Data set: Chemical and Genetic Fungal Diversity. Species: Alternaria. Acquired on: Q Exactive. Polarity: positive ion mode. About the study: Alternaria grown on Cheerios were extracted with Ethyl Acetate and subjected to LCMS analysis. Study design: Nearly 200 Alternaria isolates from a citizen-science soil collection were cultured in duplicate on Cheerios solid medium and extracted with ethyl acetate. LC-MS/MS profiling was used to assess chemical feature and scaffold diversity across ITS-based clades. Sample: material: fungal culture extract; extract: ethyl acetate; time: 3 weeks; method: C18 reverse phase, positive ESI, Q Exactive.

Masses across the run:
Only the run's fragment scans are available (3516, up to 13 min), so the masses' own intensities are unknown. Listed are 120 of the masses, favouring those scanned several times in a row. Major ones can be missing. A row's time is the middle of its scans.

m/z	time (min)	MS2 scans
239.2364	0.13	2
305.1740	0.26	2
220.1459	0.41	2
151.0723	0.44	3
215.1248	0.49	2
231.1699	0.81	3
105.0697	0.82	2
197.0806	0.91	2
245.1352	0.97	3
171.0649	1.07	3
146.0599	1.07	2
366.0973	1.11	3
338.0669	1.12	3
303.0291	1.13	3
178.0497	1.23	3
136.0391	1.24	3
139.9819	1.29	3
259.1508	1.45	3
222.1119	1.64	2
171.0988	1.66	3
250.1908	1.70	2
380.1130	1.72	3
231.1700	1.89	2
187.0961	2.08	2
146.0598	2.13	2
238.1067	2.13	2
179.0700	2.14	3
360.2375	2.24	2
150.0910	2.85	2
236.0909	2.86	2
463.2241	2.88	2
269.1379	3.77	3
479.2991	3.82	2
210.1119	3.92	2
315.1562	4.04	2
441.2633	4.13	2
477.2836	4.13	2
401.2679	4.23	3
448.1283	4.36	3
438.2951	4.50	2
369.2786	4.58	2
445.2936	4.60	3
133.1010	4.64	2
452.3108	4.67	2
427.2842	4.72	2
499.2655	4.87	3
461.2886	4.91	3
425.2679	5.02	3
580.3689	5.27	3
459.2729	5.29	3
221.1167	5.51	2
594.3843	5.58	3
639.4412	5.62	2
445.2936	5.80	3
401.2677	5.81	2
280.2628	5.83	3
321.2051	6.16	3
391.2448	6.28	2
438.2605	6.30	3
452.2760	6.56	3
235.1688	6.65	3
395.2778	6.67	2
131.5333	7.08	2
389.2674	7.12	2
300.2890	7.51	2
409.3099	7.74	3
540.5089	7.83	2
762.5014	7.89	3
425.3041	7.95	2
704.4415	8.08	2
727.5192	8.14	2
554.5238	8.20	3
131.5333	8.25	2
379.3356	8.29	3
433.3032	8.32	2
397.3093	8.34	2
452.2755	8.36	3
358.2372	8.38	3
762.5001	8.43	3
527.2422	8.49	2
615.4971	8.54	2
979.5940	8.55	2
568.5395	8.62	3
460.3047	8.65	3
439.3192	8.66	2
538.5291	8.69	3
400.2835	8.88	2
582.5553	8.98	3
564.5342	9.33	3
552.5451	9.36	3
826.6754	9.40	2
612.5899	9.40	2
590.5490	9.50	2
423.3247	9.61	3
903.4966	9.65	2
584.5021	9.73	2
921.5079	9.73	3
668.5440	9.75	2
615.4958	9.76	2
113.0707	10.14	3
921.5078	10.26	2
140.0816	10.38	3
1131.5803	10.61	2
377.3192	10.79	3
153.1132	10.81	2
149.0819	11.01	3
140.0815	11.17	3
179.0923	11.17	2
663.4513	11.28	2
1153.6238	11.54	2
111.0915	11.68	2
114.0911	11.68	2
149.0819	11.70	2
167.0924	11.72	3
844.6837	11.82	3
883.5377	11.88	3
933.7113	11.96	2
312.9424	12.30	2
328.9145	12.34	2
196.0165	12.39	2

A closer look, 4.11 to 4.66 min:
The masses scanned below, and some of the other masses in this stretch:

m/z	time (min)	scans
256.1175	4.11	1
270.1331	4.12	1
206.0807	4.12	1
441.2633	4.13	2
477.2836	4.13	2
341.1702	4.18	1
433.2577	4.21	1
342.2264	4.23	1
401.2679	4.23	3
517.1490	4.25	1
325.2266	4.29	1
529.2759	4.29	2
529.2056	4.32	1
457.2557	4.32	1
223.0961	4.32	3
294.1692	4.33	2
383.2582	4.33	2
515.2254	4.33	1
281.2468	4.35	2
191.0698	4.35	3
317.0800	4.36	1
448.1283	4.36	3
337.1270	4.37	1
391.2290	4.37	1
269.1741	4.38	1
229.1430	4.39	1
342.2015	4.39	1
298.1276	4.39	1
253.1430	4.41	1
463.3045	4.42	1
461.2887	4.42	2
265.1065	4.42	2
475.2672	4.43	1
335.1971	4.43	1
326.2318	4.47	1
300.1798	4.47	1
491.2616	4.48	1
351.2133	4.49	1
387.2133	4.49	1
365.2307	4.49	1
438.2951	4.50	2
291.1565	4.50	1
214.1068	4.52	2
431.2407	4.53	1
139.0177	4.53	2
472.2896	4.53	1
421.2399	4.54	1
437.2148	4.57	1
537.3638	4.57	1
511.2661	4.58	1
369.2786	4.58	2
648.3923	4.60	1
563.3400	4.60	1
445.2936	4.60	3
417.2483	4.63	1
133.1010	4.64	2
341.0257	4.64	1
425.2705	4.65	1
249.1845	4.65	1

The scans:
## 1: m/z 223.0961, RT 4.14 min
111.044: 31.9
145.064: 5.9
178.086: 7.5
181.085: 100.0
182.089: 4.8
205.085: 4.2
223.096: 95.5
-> Ion formula C12H15O4+; adduct and structure open. Estimated probability 1.00.
Peak formulas, by exact mass: 111.044 = C6H7O2+ (loss of C6H8O2); 145.064 = C10H9O+ (loss of C2H6O3); 181.085 = C10H13O3+ (loss of C2H2O); 205.085 = C12H13O3+ (loss of H2O); 223.096 = C12H15O4+ precursor

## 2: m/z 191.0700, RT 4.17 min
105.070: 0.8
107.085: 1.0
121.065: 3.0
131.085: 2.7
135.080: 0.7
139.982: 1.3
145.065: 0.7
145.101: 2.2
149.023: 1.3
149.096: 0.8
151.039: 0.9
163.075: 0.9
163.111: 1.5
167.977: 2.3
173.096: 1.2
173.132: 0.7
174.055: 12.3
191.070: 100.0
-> Ion formula C11H11O3+; adduct and structure open. Possibly formed in the source.

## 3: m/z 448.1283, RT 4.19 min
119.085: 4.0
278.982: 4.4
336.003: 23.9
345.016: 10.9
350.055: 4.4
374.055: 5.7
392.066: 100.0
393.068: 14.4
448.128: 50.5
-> Reads as metal adduct ion. Estimated probability 0.50.

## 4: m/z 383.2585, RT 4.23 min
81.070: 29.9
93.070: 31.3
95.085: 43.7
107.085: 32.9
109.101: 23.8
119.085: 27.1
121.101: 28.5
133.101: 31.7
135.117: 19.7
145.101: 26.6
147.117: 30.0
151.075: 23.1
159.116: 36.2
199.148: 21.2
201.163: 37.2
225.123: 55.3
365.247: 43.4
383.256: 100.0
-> Precursor loses H2O to 365.247. By mass alone: 159.116 C12H15+, 147.117 C11H15+, 145.101 C11H13+, 135.117 C10H15+, 133.101 C10H13+, 119.085 C9H11+, 109.101 C8H13+, 107.085 C8H11+, 95.085 C7H11+, 93.070 C7H9+, 81.070 C6H9+. Formula: undetermined. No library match.

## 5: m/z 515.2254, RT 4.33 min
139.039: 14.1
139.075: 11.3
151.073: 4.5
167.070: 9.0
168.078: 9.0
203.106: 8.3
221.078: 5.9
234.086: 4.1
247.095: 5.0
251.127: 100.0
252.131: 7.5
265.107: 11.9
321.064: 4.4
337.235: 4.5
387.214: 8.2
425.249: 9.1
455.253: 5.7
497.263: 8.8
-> Ion formula probably C28H35O9+. Estimated probability 0.51.
Peak formulas, by exact mass: 139.039 = C7H7O3+; 139.075 = C8H11O2+; 167.070 = C9H11O3+; 203.106 = C13H15O2+; 247.095 = C14H15O4+; 251.127 = C14H19O4+; 265.107 = C14H17O5+

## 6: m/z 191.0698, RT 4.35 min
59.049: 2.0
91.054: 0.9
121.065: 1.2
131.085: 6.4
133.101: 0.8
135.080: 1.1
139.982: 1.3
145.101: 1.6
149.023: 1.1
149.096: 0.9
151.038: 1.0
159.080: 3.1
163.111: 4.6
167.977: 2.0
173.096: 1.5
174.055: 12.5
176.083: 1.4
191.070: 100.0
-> Ion formula C11H11O3+; adduct and structure open. Possibly formed in the source.

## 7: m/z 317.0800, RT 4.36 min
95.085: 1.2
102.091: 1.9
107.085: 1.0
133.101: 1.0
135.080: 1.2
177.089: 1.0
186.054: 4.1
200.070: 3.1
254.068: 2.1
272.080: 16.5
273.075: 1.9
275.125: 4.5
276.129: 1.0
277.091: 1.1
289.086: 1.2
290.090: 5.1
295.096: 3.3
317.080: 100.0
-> Ion formula probably C20H13O4+. This ion alone may not settle the call.

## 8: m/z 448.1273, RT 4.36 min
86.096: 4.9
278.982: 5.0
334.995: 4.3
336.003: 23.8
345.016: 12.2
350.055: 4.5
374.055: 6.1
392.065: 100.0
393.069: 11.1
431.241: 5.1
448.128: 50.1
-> Reads as metal adduct ion. Estimated probability 0.50.

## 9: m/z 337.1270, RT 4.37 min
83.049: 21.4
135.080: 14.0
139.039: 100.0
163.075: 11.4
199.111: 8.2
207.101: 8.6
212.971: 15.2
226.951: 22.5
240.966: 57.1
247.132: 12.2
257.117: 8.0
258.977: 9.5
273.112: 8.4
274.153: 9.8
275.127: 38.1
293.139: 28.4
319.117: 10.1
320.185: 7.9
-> Ion C17H21O7+, likely [M+H]+ of C17H20O7; structure open. Estimated probability 0.87.
Peak formulas, by exact mass: 83.049 = C5H7O+; 135.080 = C9H11O+; 139.039 = C7H7O3+ (loss of C10H14O4); 163.075 = C10H11O2+ (loss of C7H10O5); 199.111 = C14H15O+ (loss of C3H6O6); 207.101 = C12H15O3+ (loss of C5H6O4); 247.132 = C15H19O3+ (loss of C2H2O4); 257.117 = C16H17O3+ (loss of CH4O4); 273.112 = C16H17O4+ (loss of CH2O2 + H2O); 275.127 = C16H19O4+ (loss of CH2O3); 293.139 = C16H21O5+ (loss of CO2); 319.117 = C17H19O6+ (loss of H2O)

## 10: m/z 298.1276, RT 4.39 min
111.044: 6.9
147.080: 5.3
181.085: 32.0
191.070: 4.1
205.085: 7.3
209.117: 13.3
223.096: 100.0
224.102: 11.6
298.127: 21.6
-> Ion formula probably C14H20NO6+. Estimated probability 0.81.
Peak formulas, by exact mass: 111.044 = C6H7O2+ (loss of C8H13NO4); 147.080 = C10H11O+ (loss of C4H9NO5); 181.085 = C10H13O3+ (loss of C4H7NO3); 191.070 = C11H11O3+ (loss of C3H9NO3); 205.085 = C12H13O3+ (loss of C2H7NO3); 209.117 = C12H17O3+ (loss of C2H3NO3); 223.096 = C12H15O4+ (loss of C2H5NO2); 298.127 = C14H20NO6+ precursor

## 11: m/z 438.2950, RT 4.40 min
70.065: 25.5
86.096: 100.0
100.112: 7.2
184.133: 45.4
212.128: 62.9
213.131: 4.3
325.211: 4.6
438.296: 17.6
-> Ion C23H40N3O5+, likely [M+H]+ of C23H39N3O5; structure open. Estimated probability 0.82. Class: Peptidomimetics.
Peak formulas, by exact mass: 70.065 = C4H8N+; 86.096 = C5H12N+; 100.112 = C6H14N+; 184.133 = C10H18NO2+; 212.128 = C11H18NO3+; 325.211 = C17H29N2O4+ (loss of C6H11NO); 438.296 = C23H40N3O5+ precursor

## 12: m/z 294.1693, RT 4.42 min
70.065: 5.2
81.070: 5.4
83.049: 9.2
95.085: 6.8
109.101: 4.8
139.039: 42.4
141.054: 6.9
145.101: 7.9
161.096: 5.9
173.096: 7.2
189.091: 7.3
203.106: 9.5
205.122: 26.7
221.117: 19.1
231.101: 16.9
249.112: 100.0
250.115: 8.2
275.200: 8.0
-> Ion formula probably C16H24NO4+. Estimated probability 0.81.
Peak formulas, by exact mass: 81.070 = C6H9+; 83.049 = C5H7O+; 95.085 = C7H11+ (loss of C9H13NO4); 109.101 = C8H13+ (loss of C8H11NO4); 139.039 = C7H7O3+ (loss of C9H17NO); 141.054 = C7H9O3+ (loss of C9H15NO); 145.101 = C11H13+ (loss of C5H11NO4); 161.096 = C11H13O+ (loss of C5H11NO3); 173.096 = C12H13O+ (loss of C4H11NO3); 189.091 = C12H13O2+ (loss of C4H11NO2); 203.106 = C13H15O2+ (loss of C3H9NO2); 205.122 = C13H17O2+ (loss of C3H7NO2); 221.117 = C13H17O3+ (loss of C3H7NO); 231.101 = C14H15O3+; 249.112 = C14H17O4+ (loss of C2H7N)

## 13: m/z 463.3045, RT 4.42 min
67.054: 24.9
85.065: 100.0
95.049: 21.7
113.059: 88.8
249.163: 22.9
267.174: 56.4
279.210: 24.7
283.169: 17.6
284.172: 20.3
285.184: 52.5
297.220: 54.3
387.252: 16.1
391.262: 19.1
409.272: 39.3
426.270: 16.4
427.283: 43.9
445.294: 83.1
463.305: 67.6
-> Ion C27H43O6+, likely [M+H]+ of C27H42O6; structure open. Estimated probability 0.82. Class: Steroids and steroid derivatives.
Peak formulas, by exact mass: 67.054 = C5H7+; 85.065 = C5H9O+; 95.049 = C6H7O+; 113.059 = C6H9O2+; 249.163 = C19H21+; 285.184 = C19H25O2+ (loss of C8H18O4); 297.220 = C21H29O+ (loss of C6H14O5); 387.252 = C24H35O4+ (loss of C3H8O2); 391.262 = C27H35O2+; 409.272 = C27H37O3+ (loss of 3 H2O); 427.283 = C27H39O4+ (loss of 2 H2O); 445.294 = C27H41O5+ (loss of H2O); 463.305 = C27H43O6+ precursor

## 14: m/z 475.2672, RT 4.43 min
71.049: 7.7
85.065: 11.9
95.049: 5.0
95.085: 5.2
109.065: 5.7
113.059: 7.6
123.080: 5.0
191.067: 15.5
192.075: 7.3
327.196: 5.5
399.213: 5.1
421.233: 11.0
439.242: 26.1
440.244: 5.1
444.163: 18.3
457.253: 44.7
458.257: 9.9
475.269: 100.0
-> Ion formula C27H39O7+; adduct and structure open.

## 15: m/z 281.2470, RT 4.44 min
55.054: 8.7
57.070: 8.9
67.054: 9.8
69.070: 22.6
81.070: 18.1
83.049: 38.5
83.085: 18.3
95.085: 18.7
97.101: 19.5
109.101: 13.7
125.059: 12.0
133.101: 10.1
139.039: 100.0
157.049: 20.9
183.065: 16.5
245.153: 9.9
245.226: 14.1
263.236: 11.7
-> Ion formula C18H33O2+; adduct and structure open. Estimated probability 1.00.
Peak formulas, by exact mass: 55.054 = C4H7+; 57.070 = C4H9+; 67.054 = C5H7+; 69.070 = C5H9+; 81.070 = C6H9+; 83.049 = C5H7O+ (loss of C13H26O); 83.085 = C6H11+ (loss of C12H22O2); 95.085 = C7H11+ (loss of C11H22O2); 97.101 = C7H13+ (loss of C11H20O2); 109.101 = C8H13+ (loss of C10H20O2); 125.059 = C7H9O2+ (loss of C11H24); 133.101 = C10H13+; 245.226 = C18H29+ (loss of 2 H2O); 263.236 = C18H31O+ (loss of H2O)

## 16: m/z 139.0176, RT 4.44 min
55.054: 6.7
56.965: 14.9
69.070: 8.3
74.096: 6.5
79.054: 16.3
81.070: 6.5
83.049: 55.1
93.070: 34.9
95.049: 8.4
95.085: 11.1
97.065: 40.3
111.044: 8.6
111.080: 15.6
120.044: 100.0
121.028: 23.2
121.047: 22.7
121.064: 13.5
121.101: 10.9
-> Probably not a sample metabolite as such: calcium adduct ion, CaC4H7N2O+. This scan alone may not settle the call. Estimated probability 0.77.

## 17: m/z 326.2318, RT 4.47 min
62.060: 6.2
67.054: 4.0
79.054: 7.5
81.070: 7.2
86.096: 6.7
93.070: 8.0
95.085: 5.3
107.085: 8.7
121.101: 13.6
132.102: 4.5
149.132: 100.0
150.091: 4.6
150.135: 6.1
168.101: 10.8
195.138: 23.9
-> Ion C18H32NO4+, likely [M+H]+ of C18H31NO4; structure open. Estimated probability 0.85.
Peak formulas, by exact mass: 62.060 = C2H8NO+; 67.054 = C5H7+; 79.054 = C6H7+; 81.070 = C6H9+; 86.096 = C5H12N+; 93.070 = C7H9+; 95.085 = C7H11+; 107.085 = C8H11+; 132.102 = C6H14NO2+ (loss of C12H18O2); 149.132 = C11H17+ (loss of C7H15NO4); 150.091 = C9H12NO+ (loss of C9H20O3); 168.101 = C9H14NO2+ (loss of C9H18O2); 195.138 = C12H19O2+ (loss of C6H13NO2)
Structure candidates for C18H31NO4 [M+H]+, most likely first: 0.19 N-<9,10-dihydrojasmonoyl>-(S)-isoleucine, CCCCCC1C(=O)CCC1CC(=O)NC(C(=O)O)C(C)CC; 0.81 other

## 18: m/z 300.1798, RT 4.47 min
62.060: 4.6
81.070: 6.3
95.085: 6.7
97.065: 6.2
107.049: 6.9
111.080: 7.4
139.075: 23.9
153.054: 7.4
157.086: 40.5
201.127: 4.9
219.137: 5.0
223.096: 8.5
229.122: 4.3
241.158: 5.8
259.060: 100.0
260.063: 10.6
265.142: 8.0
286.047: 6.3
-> Ion formula probably C15H26NO5+. Much of the strong signal is not assigned to this ion.

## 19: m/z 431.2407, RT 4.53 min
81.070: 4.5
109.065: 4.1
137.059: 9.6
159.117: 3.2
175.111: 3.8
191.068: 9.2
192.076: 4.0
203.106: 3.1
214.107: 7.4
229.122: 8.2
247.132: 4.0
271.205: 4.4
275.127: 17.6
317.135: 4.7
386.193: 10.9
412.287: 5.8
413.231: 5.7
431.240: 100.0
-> Ion formula probably C23H36NaO6+. This scan alone may not settle the call. Estimated probability 0.71.
Peak formulas, by exact mass: 81.070 = C6H9+; 109.065 = C7H9O+; 137.059 = C8H9O2+; 159.117 = C12H15+; 175.111 = C12H15O+; 191.068 = C9H12NaO3+; 203.106 = C13H15O2+; 229.122 = C15H17O2+; 247.132 = C15H19O3+ (loss of C8H17NaO3); 271.205 = C19H27O+ (loss of C4H9NaO5); 275.127 = C16H19O4+; 317.135 = C16H22NaO5+ (loss of C7H14O); 431.240 = C23H36NaO6+ precursor

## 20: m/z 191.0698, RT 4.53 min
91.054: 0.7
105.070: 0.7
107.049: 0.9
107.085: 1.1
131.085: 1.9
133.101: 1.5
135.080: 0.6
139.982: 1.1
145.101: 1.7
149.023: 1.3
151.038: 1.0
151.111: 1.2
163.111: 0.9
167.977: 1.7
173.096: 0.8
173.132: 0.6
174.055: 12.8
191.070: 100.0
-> Ion formula probably C11H11O3+. This scan alone may not settle the call.

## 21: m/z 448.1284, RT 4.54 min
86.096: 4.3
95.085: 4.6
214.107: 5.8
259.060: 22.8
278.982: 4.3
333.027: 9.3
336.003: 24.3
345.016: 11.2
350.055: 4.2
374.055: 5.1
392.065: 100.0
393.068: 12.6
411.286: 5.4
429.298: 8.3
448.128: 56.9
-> Reads as metal adduct ion. Estimated probability 0.50.

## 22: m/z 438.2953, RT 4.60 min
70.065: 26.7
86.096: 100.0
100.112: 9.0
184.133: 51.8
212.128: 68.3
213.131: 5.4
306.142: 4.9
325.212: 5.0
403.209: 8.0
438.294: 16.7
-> Ion C23H40N3O5+, likely [M+H]+ of C23H39N3O5; structure open. Estimated probability 0.82. Class: Peptidomimetics.
Peak formulas, by exact mass: 70.065 = C4H8N+; 86.096 = C5H12N+; 100.112 = C6H14N+; 184.133 = C10H18NO2+; 212.128 = C11H18NO3+; 325.212 = C17H29N2O4+ (loss of C6H11NO); 438.294 = C23H40N3O5+ precursor

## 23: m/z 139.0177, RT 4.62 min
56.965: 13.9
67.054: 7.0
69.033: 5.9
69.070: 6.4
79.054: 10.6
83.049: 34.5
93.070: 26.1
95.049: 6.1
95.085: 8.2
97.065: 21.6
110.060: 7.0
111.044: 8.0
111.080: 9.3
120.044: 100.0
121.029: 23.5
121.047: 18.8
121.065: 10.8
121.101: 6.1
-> Probably not a sample metabolite as such: calcium adduct ion, CaC4H7N2O+. This scan alone may not settle the call. Estimated probability 0.77.

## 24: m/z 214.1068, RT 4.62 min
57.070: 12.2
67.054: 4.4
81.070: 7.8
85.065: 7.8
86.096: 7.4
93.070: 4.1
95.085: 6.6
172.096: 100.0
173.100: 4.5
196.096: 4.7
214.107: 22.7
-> Ion formula C10H16NO4+; adduct and structure open. Estimated probability 1.00.
Peak formulas, by exact mass: 57.070 = C4H9+ (loss of C6H7NO4); 67.054 = C5H7+ (loss of C5H9NO4); 81.070 = C6H9+ (loss of C4H7NO4); 85.065 = C5H9O+ (loss of C5H7NO3); 86.096 = C5H12N+ (loss of C5H4O4); 93.070 = C7H9+ (loss of C3H7NO4); 95.085 = C7H11+ (loss of C3H5NO4); 172.096 = C8H14NO3+ (loss of C2H2O); 196.096 = C10H14NO3+ (loss of H2O); 214.107 = C10H16NO4+ precursor

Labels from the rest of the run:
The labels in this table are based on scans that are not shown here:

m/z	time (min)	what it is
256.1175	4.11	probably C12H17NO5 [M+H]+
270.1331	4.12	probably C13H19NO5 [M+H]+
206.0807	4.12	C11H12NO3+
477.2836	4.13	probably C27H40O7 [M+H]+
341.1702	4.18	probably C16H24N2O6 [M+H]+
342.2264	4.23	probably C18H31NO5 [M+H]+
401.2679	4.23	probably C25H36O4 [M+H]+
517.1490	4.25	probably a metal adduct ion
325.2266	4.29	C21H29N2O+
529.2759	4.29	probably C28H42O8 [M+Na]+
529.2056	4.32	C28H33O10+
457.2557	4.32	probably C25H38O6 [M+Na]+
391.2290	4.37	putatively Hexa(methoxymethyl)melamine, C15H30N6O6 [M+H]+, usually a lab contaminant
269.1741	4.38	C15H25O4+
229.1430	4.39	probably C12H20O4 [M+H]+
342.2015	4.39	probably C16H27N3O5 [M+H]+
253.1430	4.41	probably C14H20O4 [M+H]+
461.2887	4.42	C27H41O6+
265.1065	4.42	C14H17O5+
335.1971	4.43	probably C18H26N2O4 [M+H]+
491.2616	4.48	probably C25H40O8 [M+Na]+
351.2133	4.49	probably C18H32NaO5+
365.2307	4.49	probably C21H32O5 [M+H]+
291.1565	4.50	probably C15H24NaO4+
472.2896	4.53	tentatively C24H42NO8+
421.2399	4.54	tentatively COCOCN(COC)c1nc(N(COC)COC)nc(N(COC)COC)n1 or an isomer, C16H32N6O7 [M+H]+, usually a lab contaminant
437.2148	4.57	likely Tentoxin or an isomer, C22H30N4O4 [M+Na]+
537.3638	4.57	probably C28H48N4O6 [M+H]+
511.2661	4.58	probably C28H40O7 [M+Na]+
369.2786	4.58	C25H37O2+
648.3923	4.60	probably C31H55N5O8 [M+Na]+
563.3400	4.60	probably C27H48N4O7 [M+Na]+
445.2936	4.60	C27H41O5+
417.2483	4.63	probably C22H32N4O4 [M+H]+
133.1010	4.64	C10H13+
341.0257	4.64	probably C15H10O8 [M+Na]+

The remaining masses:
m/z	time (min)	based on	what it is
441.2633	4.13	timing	probably [M+H-2H2O]+ of the molecule that gives 477.2836 (C27H40O7)
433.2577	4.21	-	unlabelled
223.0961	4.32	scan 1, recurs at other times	C12H15O4+ (perhaps background, or a peak's tail)
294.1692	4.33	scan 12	tentatively C16H24NO4+
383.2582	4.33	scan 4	unlabelled
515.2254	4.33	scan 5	tentatively C28H35O9+
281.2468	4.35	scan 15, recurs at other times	C18H33O2+ (perhaps background, or a peak's tail)
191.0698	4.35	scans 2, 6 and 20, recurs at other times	probably C11H11O3+ (perhaps background, or a peak's tail)
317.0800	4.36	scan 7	tentatively C20H13O4+
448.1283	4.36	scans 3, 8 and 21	probably a metal adduct ion
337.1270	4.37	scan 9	probably C17H20O7 [M+H]+
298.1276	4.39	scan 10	tentatively C14H20NO6+
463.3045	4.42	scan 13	probably C27H42O6 [M+H]+
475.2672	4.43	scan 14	probably C27H39O7+
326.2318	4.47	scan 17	probably C18H31NO4 [M+H]+
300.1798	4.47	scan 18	tentatively C15H26NO5+ (the spectrum may be mixed)
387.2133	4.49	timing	probably [M+Na]+ of the molecule that gives 365.2307 (C21H32O5)
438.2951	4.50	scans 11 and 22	probably C23H39N3O5 [M+H]+
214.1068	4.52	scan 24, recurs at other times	C10H16NO4+ (perhaps background, or a peak's tail)
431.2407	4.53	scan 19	tentatively C23H36NaO6+
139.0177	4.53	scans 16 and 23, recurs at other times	probably a calcium adduct ion (perhaps background, or a peak's tail)
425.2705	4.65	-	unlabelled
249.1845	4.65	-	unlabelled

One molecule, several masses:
- At 4.13 min, 2 masses probably come from one molecule, C27H40O7: 477.2836 [M+H]+ and 441.2633 [M+H-2H2O]+.
- At 4.49 min, 2 masses probably come from one molecule, C21H32O5: 365.2307 [M+H]+ and 387.2133 [M+Na]+.